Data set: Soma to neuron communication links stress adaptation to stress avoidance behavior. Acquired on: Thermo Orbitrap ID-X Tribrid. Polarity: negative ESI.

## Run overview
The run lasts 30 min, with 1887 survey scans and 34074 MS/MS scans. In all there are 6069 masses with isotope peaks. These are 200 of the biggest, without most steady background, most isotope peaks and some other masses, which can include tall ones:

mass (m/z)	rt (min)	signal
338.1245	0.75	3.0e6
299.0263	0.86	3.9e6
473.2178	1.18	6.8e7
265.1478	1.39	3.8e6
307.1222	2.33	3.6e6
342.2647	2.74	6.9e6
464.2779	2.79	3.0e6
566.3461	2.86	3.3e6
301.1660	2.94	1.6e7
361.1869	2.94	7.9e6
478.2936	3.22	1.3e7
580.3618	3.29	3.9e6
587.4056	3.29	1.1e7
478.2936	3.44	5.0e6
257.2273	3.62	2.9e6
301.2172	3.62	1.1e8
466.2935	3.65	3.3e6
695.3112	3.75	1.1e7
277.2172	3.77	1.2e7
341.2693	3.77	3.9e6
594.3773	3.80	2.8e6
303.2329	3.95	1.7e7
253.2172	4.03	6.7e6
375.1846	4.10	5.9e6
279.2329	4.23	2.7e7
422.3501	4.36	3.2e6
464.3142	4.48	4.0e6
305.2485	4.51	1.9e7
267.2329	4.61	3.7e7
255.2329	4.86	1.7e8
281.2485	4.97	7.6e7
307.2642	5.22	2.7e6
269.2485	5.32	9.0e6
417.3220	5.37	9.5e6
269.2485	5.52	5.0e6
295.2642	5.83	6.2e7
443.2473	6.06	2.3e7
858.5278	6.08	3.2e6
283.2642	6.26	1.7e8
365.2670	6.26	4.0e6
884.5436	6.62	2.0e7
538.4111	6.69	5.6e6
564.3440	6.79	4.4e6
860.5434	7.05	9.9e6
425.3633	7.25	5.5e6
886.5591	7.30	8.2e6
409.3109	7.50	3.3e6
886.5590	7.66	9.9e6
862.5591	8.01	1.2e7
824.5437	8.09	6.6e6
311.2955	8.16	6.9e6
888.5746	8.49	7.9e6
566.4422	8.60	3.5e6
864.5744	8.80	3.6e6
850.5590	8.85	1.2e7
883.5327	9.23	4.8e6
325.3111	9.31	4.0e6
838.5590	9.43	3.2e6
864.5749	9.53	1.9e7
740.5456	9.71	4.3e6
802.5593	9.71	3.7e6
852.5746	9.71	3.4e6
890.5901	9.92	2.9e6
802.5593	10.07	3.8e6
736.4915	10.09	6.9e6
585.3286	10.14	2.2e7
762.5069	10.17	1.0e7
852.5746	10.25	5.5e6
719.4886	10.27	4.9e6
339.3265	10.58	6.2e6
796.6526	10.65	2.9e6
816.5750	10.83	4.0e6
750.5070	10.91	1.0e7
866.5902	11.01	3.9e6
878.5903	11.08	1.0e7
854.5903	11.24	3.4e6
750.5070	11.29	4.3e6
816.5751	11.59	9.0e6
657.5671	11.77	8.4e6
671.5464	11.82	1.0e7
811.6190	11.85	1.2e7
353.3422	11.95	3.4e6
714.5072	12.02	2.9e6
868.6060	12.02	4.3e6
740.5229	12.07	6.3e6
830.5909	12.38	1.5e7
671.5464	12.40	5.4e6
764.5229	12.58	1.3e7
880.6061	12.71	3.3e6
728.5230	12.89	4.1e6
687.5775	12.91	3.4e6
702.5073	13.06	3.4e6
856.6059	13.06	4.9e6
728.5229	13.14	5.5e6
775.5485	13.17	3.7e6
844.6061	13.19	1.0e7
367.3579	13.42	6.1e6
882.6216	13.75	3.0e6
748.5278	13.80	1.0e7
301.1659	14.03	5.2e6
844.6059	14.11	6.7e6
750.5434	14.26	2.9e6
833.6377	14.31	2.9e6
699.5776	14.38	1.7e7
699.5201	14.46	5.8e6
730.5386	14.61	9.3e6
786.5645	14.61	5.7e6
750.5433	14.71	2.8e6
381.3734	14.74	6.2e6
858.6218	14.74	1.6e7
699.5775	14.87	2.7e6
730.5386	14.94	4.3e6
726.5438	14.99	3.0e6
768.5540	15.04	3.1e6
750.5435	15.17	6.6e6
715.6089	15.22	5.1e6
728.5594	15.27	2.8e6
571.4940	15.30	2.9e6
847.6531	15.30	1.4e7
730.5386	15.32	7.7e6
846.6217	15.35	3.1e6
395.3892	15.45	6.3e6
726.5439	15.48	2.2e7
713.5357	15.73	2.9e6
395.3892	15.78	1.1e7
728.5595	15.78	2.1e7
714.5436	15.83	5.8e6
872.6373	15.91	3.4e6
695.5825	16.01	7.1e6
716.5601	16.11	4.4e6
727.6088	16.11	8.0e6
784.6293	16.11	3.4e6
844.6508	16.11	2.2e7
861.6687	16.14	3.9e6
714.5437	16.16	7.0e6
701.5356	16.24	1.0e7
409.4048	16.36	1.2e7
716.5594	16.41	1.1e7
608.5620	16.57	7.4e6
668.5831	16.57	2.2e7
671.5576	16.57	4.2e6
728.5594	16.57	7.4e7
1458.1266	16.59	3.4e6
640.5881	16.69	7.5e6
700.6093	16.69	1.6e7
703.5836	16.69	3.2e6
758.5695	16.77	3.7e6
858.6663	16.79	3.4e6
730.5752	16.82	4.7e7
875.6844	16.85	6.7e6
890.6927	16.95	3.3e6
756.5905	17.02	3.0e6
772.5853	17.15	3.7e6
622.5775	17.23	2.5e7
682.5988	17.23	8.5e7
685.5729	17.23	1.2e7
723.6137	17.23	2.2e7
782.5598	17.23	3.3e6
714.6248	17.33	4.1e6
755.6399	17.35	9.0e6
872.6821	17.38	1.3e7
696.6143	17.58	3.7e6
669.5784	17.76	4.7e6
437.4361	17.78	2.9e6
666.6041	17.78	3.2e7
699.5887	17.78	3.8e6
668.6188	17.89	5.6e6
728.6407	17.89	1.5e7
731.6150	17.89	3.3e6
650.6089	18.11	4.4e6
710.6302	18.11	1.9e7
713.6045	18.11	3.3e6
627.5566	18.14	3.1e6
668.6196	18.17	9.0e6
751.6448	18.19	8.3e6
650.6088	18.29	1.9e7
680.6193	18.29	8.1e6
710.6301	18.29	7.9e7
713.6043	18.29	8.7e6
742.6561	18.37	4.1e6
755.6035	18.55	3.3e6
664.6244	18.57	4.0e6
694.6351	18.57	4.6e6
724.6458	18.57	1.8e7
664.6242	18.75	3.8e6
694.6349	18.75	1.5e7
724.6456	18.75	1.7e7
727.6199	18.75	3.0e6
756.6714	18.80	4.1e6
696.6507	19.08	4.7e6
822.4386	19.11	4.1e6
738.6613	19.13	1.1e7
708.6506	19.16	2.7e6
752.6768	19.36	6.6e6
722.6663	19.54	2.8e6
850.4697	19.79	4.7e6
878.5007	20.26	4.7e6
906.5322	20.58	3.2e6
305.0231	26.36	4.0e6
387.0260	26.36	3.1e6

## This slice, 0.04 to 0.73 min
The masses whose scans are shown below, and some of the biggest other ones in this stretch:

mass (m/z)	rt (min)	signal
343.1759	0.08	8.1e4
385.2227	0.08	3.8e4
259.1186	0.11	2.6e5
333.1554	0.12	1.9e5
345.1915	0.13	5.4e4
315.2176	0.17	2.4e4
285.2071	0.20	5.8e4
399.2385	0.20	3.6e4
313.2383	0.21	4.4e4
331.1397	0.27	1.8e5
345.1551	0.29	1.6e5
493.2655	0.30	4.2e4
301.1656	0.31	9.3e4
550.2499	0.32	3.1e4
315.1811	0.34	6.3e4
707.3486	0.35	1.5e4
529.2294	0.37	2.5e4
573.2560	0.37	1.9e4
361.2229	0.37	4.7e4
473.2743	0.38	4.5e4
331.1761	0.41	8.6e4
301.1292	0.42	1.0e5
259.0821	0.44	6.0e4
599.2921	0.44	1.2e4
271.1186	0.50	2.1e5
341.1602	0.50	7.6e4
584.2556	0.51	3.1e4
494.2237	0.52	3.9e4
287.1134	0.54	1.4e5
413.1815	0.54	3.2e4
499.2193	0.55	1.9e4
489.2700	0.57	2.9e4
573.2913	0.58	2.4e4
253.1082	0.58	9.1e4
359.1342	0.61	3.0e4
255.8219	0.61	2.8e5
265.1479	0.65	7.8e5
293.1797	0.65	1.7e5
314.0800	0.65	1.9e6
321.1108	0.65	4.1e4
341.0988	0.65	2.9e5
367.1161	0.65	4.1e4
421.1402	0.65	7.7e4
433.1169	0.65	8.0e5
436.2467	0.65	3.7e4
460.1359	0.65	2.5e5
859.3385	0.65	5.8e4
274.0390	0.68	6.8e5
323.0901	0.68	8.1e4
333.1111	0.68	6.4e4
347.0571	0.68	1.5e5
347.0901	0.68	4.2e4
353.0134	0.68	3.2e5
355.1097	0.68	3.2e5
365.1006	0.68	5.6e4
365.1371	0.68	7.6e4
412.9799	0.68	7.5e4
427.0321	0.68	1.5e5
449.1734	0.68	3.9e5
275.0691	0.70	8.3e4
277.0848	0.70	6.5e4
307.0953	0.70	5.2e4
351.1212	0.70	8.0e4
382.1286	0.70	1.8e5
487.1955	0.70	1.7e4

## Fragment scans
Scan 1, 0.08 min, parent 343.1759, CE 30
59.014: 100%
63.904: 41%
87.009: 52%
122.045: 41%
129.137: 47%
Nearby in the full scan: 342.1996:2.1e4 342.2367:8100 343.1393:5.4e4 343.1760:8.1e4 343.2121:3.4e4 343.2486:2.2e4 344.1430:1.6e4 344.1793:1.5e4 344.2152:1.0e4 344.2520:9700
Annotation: The ion is C17H27O7-. Confidence 0.91.
Peak assignments:
  59.014 = C2H3O2-
  87.009 = C3H3O3-

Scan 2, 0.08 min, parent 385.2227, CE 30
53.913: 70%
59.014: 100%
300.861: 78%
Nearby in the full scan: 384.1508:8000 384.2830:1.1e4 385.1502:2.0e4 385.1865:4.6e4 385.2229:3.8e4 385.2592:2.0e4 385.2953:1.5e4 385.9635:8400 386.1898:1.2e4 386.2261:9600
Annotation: Tentative composition C20H33O7-. The spectrum may be mixed.

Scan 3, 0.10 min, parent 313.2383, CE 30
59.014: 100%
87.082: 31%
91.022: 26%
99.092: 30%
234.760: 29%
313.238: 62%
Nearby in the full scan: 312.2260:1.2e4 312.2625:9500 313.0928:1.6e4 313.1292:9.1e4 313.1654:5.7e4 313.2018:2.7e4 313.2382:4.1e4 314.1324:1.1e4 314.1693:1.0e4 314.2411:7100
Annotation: The ion is C18H33O4-. Confidence 0.95.
Peak assignments:
  59.014 = C2H3O2-
  87.082 = C5H11O-
  313.238 = C18H33O4- (precursor)

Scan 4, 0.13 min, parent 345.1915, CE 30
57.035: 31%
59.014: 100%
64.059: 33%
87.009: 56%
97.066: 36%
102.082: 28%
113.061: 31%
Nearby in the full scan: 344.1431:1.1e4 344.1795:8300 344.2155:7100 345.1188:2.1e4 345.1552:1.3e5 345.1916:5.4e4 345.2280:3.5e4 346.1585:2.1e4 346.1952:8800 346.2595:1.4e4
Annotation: The ion is C17H29O7-. Confidence 0.98.
Peak assignments:
  57.035 = C3H5O-
  59.014 = C2H3O2-
  87.009 = C3H3O3-
  97.066 = C6H9O-
  113.061 = C6H9O2-

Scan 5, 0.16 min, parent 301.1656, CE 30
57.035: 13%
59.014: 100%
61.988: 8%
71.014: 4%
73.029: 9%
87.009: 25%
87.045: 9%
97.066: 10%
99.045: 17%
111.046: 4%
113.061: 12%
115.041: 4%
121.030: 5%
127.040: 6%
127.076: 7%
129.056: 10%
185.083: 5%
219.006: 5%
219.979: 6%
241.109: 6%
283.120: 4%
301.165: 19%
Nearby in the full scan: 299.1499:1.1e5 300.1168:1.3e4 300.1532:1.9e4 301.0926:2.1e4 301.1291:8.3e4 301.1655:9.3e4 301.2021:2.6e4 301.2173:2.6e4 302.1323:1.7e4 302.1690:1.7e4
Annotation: The ion is C15H25O6-. Confidence 0.99.
Peak assignments:
  57.035 = C3H5O-
  59.014 = C2H3O2-
  71.014 = C3H3O2-
  73.029 = C3H5O2-
  87.009 = C3H3O3-
  87.045 = C4H7O2-
  97.066 = C6H9O-
  99.045 = C5H7O2-
  111.046 = C6H7O2-
  113.061 = C6H9O2-
  121.030 = C7H5O2-
  127.040 = C6H7O3-
  127.076 = C7H11O2-
  129.056 = C6H9O3-
  185.083 = C9H13O4-
  241.109 = C12H17O5- (loss of C3H8O)
  301.165 = C15H25O6- (precursor)

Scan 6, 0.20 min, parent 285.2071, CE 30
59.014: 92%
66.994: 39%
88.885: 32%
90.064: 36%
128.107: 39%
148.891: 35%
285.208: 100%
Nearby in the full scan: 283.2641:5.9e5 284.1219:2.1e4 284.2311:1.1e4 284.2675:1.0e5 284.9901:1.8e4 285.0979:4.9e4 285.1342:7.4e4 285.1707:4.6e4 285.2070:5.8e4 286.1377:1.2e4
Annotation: Tentative composition C16H29O4-. The spectrum may be mixed.

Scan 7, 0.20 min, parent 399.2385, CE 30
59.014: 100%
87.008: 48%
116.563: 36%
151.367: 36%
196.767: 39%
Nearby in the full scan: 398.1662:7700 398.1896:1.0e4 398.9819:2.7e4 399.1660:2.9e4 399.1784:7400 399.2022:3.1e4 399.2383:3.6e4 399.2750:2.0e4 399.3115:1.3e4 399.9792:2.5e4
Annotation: The ion is C21H35O7-. Confidence 0.94. The spectrum may be mixed.
Peak assignments:
  59.014 = C2H3O2-
  87.008 = C3H3O3-

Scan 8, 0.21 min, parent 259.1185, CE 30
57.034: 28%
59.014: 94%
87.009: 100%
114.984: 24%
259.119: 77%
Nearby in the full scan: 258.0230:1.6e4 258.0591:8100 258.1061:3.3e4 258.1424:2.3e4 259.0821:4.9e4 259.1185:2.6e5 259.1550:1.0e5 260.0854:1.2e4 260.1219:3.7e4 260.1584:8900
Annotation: The ion is C12H19O6-. Confidence 0.99.
Peak assignments:
  57.034 = C3H5O-
  59.014 = C2H3O2-
  87.009 = C3H3O3-
  259.119 = C12H19O6- (precursor)

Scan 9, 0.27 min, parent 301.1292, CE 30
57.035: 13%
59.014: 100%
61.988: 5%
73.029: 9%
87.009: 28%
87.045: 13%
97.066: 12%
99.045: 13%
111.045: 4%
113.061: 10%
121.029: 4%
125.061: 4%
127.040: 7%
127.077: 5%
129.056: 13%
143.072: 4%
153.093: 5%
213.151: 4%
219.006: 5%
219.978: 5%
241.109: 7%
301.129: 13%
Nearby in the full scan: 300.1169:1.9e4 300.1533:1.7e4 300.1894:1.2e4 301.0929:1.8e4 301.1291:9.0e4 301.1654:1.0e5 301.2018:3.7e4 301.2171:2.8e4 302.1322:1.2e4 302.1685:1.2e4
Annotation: The ion is C14H21O7-. Confidence 1.00.
Peak assignments:
  57.035 = C3H5O-
  59.014 = C2H3O2-
  73.029 = C3H5O2-
  87.009 = C3H3O3-
  87.045 = C4H7O2-
  97.066 = C6H9O-
  99.045 = C5H7O2-
  111.045 = C6H7O2-
  113.061 = C6H9O2-
  121.029 = C7H5O2-
  127.040 = C6H7O3-
  127.077 = C7H11O2-
  129.056 = C6H9O3-
  143.072 = C7H11O3-
  153.093 = C9H13O2-
  241.109 = C12H17O5- (loss of C2H4O2)
  301.129 = C14H21O7- (precursor)

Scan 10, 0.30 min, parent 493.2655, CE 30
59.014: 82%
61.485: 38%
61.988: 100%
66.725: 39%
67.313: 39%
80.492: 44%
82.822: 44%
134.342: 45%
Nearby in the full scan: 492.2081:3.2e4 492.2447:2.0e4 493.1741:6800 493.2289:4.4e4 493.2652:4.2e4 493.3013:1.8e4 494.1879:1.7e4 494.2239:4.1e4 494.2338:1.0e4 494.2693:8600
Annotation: Tentative composition C23H41O11-. Another ion of the same compound would help confirm this. Much of the strong signal is not assigned to this ion. The spectrum may be mixed.

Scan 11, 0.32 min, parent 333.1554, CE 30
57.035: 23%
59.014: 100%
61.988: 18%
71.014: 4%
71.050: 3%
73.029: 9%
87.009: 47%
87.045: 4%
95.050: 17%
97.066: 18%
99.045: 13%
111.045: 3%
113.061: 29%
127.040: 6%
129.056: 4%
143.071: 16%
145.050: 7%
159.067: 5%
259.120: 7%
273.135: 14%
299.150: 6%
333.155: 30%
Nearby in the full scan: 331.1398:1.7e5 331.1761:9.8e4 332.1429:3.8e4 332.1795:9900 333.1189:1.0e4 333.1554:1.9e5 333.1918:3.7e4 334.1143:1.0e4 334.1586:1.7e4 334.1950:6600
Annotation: The ion is C15H25O8-. Confidence 0.93.
Peak assignments:
  57.035 = C3H5O-
  59.014 = C2H3O2-
  73.029 = C3H5O2-
  87.009 = C3H3O3-
  95.050 = C6H7O-
  97.066 = C6H9O-
  99.045 = C5H7O2-
  113.061 = C6H9O2-
  127.040 = C6H7O3-
  143.071 = C7H11O3-
  145.050 = C6H9O4-
  159.067 = C7H11O4-
  273.135 = C13H21O6- (loss of C2H4O2)
  333.155 = C15H25O8- (precursor)

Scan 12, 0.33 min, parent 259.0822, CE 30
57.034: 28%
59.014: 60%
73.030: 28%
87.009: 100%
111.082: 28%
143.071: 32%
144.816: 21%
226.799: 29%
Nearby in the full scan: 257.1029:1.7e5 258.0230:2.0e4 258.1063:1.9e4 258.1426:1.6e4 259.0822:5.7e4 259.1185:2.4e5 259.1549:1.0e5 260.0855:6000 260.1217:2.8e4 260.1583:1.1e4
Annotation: The ion is C11H15O7-. Confidence 0.99.
Peak assignments:
  57.034 = C3H5O-
  59.014 = C2H3O2-
  73.030 = C3H5O2-
  87.009 = C3H3O3-
  111.082 = C7H11O-
  143.071 = C7H11O3-

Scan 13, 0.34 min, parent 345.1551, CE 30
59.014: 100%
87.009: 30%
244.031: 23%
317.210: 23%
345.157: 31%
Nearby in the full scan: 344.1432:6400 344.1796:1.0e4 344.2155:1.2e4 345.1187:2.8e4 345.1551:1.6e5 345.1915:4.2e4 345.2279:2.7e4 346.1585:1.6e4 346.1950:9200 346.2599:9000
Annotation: The ion is C16H25O8-. Confidence 0.91.
Peak assignments:
  59.014 = C2H3O2-
  87.009 = C3H3O3-
  345.157 = C16H25O8- (precursor)

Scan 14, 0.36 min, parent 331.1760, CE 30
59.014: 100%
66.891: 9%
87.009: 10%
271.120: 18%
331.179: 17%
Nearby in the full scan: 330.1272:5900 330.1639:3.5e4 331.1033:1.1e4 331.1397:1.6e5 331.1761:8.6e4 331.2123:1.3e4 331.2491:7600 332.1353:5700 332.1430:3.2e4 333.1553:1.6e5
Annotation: The ion is C16H27O7-. Confidence 0.98.
Peak assignments:
  59.014 = C2H3O2-
  87.009 = C3H3O3-
  331.179 = C16H27O7- (precursor)

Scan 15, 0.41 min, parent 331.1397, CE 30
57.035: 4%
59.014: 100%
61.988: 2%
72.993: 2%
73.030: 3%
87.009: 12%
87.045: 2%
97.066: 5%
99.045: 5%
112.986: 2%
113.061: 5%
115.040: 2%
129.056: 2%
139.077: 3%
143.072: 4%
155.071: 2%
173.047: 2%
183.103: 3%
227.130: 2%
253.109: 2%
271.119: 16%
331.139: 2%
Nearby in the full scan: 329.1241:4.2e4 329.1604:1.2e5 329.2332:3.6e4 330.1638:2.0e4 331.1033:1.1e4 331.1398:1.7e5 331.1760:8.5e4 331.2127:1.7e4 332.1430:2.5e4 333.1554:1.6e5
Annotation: The ion is C15H23O8-. Confidence 1.00.
Peak assignments:
  59.014 = C2H3O2-
  87.009 = C3H3O3-
  97.066 = C6H9O-
  99.045 = C5H7O2-
  113.061 = C6H9O2-
  271.119 = C13H19O6- (loss of C2H4O2)
  331.139 = C15H23O8- (precursor)

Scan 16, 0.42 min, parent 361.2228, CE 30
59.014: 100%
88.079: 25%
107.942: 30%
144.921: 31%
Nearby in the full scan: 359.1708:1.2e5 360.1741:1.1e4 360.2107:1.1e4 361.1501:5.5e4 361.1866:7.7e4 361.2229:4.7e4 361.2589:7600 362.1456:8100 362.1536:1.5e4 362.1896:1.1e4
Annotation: The ion is C18H33O7-. Confidence 0.92.
Peak assignments:
  59.014 = C2H3O2-

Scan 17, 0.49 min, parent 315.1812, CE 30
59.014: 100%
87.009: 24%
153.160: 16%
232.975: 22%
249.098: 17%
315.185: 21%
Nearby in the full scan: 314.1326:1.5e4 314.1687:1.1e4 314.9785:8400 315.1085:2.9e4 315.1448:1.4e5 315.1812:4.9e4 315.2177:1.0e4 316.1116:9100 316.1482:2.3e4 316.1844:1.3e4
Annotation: The ion is C16H27O6-. Confidence 0.90.
Peak assignments:
  59.014 = C2H3O2-
  87.009 = C3H3O3-

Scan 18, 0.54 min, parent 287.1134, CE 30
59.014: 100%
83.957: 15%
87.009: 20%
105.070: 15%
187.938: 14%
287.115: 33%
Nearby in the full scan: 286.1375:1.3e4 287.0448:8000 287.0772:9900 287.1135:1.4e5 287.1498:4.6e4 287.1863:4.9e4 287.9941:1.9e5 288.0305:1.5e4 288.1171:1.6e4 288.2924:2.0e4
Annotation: The ion is C13H19O7-. Confidence 0.95.
Peak assignments:
  59.014 = C2H3O2-
  87.009 = C3H3O3-
  105.070 = C8H9-
  287.115 = C13H19O7- (precursor)

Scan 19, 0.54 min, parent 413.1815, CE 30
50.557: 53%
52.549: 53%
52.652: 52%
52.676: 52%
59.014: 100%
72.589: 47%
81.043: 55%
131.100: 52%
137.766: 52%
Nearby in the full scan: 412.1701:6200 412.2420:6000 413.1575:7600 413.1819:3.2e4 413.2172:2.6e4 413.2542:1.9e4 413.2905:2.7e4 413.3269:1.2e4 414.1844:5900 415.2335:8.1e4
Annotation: Tentative composition C20H29O9-. Another ion of the same compound would help confirm this. Much of the strong signal is not assigned to this ion. The spectrum may be mixed.

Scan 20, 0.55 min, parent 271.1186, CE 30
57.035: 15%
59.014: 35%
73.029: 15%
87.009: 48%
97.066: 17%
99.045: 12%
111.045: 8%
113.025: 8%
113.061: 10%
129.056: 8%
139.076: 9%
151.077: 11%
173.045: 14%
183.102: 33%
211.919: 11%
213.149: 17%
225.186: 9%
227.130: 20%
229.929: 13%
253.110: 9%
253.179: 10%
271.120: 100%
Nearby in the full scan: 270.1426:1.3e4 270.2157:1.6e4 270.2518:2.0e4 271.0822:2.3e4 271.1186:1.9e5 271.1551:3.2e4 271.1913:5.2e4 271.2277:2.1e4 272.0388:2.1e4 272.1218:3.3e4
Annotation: The ion is C13H19O6-. Confidence 0.97.
Peak assignments:
  57.035 = C3H5O-
  59.014 = C2H3O2-
  73.029 = C3H5O2-
  87.009 = C3H3O3-
  97.066 = C6H9O-
  99.045 = C5H7O2-
  111.045 = C6H7O2-
  113.025 = C5H5O3-
  113.061 = C6H9O2-
  129.056 = C6H9O3-
  139.076 = C8H11O2-
  151.077 = C9H11O2-
  173.045 = C7H9O5- (loss of C6H10O)
  183.102 = C10H15O3- (loss of C3H4O3)
  227.130 = C12H19O4- (loss of CO2)
  271.120 = C13H19O6- (precursor)

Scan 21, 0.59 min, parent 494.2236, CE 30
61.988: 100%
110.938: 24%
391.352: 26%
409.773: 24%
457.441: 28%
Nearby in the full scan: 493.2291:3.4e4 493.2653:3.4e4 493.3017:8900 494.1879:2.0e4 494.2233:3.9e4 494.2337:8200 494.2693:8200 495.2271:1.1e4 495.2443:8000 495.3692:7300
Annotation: Candidate ion formulas, none certain: C21H36NO12- 0.21.

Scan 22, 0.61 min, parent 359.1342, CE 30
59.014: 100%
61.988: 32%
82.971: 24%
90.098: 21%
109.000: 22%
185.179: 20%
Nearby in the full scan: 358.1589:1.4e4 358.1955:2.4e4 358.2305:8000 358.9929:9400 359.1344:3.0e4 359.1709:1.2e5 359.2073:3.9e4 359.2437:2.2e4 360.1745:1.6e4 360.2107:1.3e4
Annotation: Tentative composition C16H23O9-. This scan alone may not settle the call. The spectrum may be mixed.

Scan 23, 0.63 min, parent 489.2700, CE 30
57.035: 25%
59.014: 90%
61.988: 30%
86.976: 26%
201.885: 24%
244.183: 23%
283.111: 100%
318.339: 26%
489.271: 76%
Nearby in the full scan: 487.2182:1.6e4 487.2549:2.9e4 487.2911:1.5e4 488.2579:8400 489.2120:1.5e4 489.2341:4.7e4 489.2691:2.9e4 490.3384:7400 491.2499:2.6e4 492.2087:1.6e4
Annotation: No annotation. The spectrum may be mixed.

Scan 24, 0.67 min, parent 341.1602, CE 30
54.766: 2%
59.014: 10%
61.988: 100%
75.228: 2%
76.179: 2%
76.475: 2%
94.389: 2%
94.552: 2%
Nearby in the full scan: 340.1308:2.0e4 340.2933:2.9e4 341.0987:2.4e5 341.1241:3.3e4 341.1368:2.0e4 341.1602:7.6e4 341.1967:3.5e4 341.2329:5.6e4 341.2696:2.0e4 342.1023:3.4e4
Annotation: Tentative composition C17H25O7-. This scan alone may not settle the call. Much of the strong signal is not assigned to this ion. The spectrum may be mixed.

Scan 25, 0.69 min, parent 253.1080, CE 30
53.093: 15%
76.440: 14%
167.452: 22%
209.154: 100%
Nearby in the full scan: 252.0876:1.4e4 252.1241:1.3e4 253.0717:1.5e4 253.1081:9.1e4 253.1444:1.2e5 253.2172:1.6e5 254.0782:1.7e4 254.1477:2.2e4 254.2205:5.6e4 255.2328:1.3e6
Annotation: Tentative composition C13H17O5-. Another ion of the same compound would help confirm this. Much of the strong signal is not assigned to this ion. The spectrum may be mixed.

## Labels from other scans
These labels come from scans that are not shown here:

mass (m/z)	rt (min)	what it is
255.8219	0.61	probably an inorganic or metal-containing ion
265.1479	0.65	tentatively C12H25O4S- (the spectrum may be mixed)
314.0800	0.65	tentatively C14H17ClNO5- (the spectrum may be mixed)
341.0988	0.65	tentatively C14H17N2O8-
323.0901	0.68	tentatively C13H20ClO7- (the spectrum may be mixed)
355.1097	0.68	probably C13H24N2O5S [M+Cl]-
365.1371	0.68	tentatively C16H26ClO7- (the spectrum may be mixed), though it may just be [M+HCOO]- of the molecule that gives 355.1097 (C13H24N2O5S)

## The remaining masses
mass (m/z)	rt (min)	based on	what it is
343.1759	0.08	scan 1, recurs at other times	C17H27O7- (perhaps background, or a peak's tail)
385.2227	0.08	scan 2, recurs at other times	tentatively C20H33O7- (the spectrum may be mixed) (perhaps background, or a peak's tail)
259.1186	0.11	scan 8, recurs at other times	C12H19O6- (perhaps background, or a peak's tail)
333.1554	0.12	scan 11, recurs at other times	C15H25O8- (perhaps background, or a peak's tail)
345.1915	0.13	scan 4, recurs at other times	C17H29O7- (perhaps background, or a peak's tail)
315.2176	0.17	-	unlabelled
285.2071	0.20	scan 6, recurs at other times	tentatively C16H29O4- (the spectrum may be mixed) (perhaps background, or a peak's tail)
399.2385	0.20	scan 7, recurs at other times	C21H35O7- (the spectrum may be mixed) (perhaps background, or a peak's tail)
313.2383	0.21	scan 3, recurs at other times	C18H33O4- (perhaps background, or a peak's tail)
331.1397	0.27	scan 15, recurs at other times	C15H23O8- (perhaps background, or a peak's tail)
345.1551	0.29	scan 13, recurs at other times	C16H25O8- (perhaps background, or a peak's tail)
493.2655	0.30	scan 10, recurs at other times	tentatively C23H41O11- (the spectrum may be mixed) (perhaps background, or a peak's tail)
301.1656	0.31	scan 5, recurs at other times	C15H25O6- (perhaps background, or a peak's tail)
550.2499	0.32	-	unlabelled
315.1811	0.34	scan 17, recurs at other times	C16H27O6- (perhaps background, or a peak's tail)
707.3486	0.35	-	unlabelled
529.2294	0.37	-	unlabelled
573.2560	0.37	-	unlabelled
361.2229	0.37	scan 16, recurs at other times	C18H33O7- (perhaps background, or a peak's tail)
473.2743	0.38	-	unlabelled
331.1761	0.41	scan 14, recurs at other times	C16H27O7- (perhaps background, or a peak's tail)
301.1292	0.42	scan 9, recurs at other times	C14H21O7- (perhaps background, or a peak's tail)
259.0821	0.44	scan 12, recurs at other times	C11H15O7- (perhaps background, or a peak's tail)
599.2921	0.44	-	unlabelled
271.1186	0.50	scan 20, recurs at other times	C13H19O6- (perhaps background, or a peak's tail)
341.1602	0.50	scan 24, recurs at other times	tentatively C17H25O7- (the spectrum may be mixed) (perhaps background, or a peak's tail)
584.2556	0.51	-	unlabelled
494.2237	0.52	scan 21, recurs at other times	unlabelled (perhaps background, or a peak's tail)
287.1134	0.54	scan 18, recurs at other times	C13H19O7- (perhaps background, or a peak's tail)
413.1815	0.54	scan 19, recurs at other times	tentatively C20H29O9- (the spectrum may be mixed) (perhaps background, or a peak's tail)
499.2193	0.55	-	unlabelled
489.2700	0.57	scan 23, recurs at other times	unlabelled (perhaps background, or a peak's tail)
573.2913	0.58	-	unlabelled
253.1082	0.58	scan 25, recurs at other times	tentatively C13H17O5- (the spectrum may be mixed) (perhaps background, or a peak's tail)
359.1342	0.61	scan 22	tentatively C16H23O9- (the spectrum may be mixed)
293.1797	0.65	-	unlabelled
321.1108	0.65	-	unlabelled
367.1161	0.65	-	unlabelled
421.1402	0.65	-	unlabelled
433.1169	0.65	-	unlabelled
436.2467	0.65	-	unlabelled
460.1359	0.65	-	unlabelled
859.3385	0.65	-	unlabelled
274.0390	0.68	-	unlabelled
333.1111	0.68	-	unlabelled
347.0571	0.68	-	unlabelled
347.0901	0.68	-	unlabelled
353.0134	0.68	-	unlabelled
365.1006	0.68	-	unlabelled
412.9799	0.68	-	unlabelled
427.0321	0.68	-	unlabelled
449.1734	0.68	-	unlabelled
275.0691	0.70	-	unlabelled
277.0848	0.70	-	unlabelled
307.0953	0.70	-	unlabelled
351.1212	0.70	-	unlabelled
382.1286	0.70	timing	probably [M+NO3]- of the molecule that gives 355.1097 (C13H24N2O5S)
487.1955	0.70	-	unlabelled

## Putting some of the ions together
- At 0.68 min, 2 masses probably come from one molecule, C13H24N2O5S: 355.1097 [M+Cl]- and 382.1286 [M+NO3]-.